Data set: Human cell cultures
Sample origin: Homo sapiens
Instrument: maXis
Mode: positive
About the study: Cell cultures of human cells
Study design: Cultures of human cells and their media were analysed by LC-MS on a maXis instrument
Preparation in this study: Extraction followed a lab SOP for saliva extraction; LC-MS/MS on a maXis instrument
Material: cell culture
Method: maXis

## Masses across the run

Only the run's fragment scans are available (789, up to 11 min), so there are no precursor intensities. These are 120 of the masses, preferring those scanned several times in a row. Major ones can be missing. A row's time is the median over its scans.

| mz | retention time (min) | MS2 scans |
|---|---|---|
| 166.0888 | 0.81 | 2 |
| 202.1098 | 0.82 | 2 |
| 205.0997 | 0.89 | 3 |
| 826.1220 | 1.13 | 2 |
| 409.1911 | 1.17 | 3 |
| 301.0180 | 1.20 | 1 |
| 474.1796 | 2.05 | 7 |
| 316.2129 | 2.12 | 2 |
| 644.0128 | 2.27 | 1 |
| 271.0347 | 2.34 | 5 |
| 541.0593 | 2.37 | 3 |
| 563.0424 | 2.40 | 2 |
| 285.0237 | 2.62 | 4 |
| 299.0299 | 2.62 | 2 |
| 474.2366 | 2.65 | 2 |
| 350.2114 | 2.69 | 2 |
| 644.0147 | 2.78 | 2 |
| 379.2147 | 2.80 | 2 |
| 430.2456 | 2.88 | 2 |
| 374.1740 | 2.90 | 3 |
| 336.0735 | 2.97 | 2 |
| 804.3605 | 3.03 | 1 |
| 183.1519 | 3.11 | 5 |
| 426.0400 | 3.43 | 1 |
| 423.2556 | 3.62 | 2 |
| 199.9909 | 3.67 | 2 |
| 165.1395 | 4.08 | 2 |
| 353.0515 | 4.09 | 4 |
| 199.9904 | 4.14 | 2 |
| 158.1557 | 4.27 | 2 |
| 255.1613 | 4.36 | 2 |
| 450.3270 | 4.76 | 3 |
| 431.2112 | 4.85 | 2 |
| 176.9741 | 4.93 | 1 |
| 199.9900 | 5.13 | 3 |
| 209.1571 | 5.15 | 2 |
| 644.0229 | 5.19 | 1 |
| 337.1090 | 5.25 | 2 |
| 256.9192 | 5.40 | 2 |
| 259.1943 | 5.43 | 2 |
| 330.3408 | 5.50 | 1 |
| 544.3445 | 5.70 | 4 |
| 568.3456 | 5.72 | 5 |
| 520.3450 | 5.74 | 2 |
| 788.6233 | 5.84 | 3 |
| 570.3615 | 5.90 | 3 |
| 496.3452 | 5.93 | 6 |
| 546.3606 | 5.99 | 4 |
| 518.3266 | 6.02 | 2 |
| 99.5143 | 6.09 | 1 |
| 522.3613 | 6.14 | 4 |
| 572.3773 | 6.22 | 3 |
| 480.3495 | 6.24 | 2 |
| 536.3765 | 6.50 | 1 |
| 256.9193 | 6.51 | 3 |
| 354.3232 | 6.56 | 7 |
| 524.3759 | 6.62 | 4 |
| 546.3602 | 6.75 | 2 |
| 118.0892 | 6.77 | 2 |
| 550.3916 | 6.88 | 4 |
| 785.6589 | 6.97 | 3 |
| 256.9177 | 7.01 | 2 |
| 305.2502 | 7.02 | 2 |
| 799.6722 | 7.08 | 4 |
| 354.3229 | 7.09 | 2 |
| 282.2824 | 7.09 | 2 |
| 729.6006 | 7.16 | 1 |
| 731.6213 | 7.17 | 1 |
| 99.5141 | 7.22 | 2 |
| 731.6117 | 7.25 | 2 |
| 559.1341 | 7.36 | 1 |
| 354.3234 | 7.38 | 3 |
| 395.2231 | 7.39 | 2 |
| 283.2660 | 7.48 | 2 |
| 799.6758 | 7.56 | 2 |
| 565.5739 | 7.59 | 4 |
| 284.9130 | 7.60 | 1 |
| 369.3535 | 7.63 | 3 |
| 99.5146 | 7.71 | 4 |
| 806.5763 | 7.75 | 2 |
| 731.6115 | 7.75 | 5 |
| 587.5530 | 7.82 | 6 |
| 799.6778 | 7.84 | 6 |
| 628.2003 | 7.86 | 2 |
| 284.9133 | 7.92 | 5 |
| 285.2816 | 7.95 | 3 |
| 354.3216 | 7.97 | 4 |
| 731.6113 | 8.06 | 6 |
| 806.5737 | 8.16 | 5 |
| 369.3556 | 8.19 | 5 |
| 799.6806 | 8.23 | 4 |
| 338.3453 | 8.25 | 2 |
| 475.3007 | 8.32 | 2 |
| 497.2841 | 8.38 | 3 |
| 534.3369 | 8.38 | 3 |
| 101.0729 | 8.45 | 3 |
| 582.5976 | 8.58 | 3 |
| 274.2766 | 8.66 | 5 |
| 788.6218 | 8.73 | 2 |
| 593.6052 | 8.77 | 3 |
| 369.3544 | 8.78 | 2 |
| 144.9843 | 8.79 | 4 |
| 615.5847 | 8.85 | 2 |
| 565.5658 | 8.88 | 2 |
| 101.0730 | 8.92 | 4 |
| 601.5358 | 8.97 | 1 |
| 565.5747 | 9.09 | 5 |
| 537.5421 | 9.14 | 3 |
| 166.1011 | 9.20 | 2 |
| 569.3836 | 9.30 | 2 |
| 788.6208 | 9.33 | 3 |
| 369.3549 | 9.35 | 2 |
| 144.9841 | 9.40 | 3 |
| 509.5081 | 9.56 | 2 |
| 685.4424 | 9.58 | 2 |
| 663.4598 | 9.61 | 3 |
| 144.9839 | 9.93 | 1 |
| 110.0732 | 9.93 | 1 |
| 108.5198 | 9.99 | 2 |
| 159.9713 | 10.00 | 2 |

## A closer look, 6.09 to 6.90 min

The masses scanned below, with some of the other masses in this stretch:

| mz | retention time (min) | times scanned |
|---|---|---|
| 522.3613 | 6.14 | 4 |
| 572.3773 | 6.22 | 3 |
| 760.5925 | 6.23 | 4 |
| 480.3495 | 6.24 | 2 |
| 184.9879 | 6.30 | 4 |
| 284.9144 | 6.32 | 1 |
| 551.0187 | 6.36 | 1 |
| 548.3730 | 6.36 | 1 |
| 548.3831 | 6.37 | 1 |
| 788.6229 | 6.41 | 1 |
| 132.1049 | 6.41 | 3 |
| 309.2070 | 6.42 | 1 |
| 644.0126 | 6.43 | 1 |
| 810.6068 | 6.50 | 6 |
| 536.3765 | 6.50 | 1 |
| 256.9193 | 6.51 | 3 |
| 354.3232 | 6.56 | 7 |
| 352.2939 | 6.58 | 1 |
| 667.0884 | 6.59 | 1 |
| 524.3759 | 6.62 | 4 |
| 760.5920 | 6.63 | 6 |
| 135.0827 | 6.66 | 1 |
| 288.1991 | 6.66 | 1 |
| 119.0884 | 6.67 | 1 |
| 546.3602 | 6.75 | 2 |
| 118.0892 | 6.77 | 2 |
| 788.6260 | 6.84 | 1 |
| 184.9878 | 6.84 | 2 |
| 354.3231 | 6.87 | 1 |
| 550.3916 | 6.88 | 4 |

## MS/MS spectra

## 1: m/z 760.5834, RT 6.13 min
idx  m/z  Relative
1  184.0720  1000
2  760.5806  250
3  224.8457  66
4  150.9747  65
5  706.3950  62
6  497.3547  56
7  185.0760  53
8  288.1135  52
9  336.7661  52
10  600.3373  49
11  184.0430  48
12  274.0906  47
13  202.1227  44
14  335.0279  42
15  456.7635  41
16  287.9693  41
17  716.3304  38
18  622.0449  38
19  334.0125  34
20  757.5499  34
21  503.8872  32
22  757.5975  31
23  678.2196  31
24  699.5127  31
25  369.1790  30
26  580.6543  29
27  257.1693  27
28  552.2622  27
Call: Tentative composition C42H83NO8P+. Likely class: Glycerophospholipids. A better scan would help confirm this.
Annotated peaks:
760.5806: C42H83NO8P+ precursor
202.1227: C13H16NO+

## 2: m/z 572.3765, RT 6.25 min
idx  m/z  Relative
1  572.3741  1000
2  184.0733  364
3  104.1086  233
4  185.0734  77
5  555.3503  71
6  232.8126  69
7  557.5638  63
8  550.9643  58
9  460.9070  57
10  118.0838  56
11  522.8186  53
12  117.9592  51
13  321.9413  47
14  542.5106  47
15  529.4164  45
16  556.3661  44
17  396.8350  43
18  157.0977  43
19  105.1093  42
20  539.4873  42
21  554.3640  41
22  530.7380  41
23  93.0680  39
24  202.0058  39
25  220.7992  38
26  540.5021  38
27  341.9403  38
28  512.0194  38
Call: lysophosphatidylcholine; LPC 22:4; C30H54NO7P; [M+H]+.
Annotated peaks:
572.3741: C30H55NO7P+ precursor
555.3503: C30H52O7P+
554.3640: C30H53NO6P+
184.0733: C5H15NO4P+
104.1086: C5H14NO+

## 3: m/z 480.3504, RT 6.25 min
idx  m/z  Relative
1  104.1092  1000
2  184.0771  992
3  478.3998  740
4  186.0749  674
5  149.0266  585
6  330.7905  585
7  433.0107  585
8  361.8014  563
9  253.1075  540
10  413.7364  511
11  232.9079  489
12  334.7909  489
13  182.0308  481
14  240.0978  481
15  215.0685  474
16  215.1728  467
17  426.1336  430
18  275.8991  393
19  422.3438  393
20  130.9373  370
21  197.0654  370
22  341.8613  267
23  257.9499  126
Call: Tentative composition C24H51NO6P+.

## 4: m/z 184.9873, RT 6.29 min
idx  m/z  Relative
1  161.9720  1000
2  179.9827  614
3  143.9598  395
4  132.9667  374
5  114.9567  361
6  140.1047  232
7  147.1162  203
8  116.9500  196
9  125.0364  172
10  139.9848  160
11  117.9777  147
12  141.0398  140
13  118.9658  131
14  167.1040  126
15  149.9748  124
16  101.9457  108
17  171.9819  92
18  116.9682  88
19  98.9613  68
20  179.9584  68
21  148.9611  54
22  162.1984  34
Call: Reads as inorganic or metal-containing ion.

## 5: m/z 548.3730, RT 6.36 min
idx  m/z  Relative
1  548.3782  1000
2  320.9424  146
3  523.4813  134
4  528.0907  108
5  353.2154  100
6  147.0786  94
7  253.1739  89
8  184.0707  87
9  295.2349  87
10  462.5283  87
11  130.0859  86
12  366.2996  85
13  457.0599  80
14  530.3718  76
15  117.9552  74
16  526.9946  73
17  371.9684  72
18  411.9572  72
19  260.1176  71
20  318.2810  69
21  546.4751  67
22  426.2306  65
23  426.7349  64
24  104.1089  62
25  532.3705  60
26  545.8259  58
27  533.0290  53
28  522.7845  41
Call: Tentative composition C28H55NO7P+. A better scan would help confirm this.

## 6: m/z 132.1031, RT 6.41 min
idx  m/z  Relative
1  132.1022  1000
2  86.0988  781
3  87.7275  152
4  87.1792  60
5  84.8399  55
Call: Tentative composition C6H14NO2+. A better scan would help confirm this.

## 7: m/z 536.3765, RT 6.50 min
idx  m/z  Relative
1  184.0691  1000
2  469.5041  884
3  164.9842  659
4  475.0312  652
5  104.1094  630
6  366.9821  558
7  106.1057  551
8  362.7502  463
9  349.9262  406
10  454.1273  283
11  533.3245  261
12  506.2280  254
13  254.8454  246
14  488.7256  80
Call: Tentative composition C27H55NO7P+. Much of the strong signal is not assigned to this ion.

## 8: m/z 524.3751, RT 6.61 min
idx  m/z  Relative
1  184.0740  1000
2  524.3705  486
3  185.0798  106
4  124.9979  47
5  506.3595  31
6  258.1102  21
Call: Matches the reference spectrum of LPC 18:0 or its isomer PC O-18:0: C26H54NO7P, ion [M+H]+. Alternative with the same formula: LPC 18:0. Compound class: lysophosphatidylcholine.
Annotated peaks:
524.3705: C26H55NO7P+ precursor
506.3595: C26H53NO6P+
184.0740: C5H15NO4P+

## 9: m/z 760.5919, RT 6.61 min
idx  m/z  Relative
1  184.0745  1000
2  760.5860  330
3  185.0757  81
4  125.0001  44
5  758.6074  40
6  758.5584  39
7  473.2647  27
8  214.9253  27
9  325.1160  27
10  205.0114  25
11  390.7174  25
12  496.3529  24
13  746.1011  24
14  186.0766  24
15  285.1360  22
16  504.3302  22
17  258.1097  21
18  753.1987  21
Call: phosphatidylcholine; PC 34:1; C42H82NO8P; [M+H]+.
Annotated peaks:
760.5860: C42H83NO8P+ precursor
125.0001: C2H6O4P+

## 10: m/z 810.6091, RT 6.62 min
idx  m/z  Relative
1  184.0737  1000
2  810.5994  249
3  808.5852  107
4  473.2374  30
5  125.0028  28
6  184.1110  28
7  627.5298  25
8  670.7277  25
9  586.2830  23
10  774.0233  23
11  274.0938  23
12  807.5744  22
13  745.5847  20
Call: [M+H]+ of PC 38:4, C46H84NO8P (rule-based lipid annotation). Sum composition; the individual chains are not resolved.
Annotated peaks:
810.5994: C46H85NO8P+ precursor
184.0737: C5H15NO4P+

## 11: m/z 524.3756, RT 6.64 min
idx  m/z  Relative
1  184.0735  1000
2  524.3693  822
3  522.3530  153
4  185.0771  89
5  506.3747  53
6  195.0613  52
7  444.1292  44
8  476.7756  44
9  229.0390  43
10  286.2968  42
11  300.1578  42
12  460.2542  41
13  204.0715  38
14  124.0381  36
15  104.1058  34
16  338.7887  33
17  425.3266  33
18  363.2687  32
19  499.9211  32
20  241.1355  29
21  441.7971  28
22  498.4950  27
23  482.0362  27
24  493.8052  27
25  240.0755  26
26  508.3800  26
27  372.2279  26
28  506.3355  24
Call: Composition C26H55NO7P+; not identified further. Likely class: Glycerophospholipids.
Annotated peaks:
524.3693: C26H55NO7P+ precursor
300.1578: C11H27NO6P+
184.0735: C5H15NO4P+

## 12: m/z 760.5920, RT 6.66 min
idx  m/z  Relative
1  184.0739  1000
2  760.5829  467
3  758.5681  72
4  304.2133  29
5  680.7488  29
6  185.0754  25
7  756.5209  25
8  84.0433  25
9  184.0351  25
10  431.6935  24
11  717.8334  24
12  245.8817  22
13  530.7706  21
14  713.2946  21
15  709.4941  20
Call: [M+H]+ of PC 34:1, C42H82NO8P (rule-based lipid annotation).
Annotated peaks:
760.5829: C42H83NO8P+ precursor
184.0739: C5H15NO4P+

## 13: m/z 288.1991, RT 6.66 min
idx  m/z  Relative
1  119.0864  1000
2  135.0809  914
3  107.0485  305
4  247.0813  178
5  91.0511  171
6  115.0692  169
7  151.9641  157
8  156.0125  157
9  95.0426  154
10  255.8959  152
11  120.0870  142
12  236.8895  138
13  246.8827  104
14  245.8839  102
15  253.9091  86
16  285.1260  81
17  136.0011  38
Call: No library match. Formula candidates: C18H26NO2+ 0.18.

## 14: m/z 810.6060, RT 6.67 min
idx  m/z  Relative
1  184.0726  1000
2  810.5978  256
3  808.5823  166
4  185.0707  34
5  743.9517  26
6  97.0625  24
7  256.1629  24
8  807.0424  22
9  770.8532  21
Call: phosphatidylcholine; PC 38:4; C46H84NO8P; [M+H]+.
Annotated peaks:
810.5978: C46H85NO8P+ precursor
184.0726: C5H15NO4P+

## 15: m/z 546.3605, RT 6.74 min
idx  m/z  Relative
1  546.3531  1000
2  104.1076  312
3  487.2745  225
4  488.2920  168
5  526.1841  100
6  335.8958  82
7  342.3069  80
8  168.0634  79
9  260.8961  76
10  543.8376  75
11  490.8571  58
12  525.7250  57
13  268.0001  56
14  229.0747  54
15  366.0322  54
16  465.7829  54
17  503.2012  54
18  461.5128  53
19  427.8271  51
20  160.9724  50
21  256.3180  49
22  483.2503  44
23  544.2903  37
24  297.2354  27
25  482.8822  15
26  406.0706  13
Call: Tentatively the lipid LPC 18:0 (C26H54NO7P, [M+Na]+).

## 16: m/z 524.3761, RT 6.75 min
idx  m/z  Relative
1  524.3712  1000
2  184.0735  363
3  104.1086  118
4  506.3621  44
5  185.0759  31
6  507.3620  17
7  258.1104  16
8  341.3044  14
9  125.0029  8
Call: Fragments are those of a lysophosphatidylcholine. Mass fits LPC 18:0, C26H54NO7P, as [M+H]+.
Annotated peaks:
524.3712: C26H55NO7P+ precursor
506.3621: C26H53NO6P+
258.1104: C8H21NO6P+
184.0735: C5H15NO4P+
104.1086: C5H14NO+

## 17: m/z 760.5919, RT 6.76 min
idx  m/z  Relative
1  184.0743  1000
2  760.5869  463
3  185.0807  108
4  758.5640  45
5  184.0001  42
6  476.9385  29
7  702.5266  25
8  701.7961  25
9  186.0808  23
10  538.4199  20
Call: phosphatidylcholine; PC 34:1; C42H82NO8P; [M+H]+.
Annotated peaks:
760.5869: C42H83NO8P+ precursor
185.0807: C9H13O4+
184.0743: C5H15NO4P+
184.0001: C3H7NO6P+

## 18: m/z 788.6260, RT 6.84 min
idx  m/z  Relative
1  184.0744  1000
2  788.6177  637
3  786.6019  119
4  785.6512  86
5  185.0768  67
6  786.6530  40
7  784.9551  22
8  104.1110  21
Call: Fragments are those of a phosphatidylcholine. Mass fits PC 36:1, C44H86NO8P, as [M+H]+.

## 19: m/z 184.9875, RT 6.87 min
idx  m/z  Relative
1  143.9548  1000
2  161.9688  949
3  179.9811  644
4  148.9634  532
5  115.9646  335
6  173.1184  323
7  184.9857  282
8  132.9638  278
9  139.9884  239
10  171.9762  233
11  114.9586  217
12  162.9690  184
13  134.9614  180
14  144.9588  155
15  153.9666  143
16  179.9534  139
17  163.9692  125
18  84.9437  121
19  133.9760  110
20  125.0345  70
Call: Reads as inorganic or metal-containing ion. A better scan would help confirm this.

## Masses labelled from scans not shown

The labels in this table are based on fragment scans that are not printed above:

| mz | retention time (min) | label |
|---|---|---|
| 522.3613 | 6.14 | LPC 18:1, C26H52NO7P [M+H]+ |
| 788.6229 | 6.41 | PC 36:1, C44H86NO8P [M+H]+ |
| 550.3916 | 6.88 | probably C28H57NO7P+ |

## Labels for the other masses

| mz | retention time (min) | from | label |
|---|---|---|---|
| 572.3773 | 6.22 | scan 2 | LPC 22:4, C30H54NO7P [M+H]+ |
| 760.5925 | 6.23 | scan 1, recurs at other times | tentatively C42H83NO8P+ (perhaps background, or a peak's tail) |
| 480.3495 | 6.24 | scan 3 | tentatively C24H51NO6P+ |
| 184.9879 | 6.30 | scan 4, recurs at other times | probably an inorganic or metal-containing ion (perhaps background, or a peak's tail) |
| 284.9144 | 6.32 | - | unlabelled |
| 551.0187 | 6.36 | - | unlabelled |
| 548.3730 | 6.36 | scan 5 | tentatively C28H55NO7P+ |
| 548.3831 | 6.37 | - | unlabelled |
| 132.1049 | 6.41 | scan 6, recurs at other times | tentatively C6H14NO2+ (perhaps background, or a peak's tail) |
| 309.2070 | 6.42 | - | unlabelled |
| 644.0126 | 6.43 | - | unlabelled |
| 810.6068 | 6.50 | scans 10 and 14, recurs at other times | PC 38:4, C46H84NO8P [M+H]+ (perhaps background, or a peak's tail) |
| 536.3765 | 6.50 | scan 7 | tentatively C27H55NO7P+ (the spectrum may be mixed) |
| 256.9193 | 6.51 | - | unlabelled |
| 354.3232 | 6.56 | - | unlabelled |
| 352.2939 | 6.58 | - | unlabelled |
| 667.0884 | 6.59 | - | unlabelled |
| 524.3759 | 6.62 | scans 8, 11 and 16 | putatively LPC 18:0 or its isomer PC O-18:0, C26H54NO7P [M+H]+ |
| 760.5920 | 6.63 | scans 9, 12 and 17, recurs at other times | PC 34:1, C42H82NO8P [M+H]+ (perhaps background, or a peak's tail) |
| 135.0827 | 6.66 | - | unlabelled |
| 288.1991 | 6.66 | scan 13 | unlabelled |
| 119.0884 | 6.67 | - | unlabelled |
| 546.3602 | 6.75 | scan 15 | tentatively LPC 18:0, C26H54NO7P [M+Na]+ |
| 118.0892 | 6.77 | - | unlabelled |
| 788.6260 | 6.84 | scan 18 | PC 36:1, C44H86NO8P [M+H]+ |
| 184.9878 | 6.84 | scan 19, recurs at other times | probably an inorganic or metal-containing ion (perhaps background, or a peak's tail) |
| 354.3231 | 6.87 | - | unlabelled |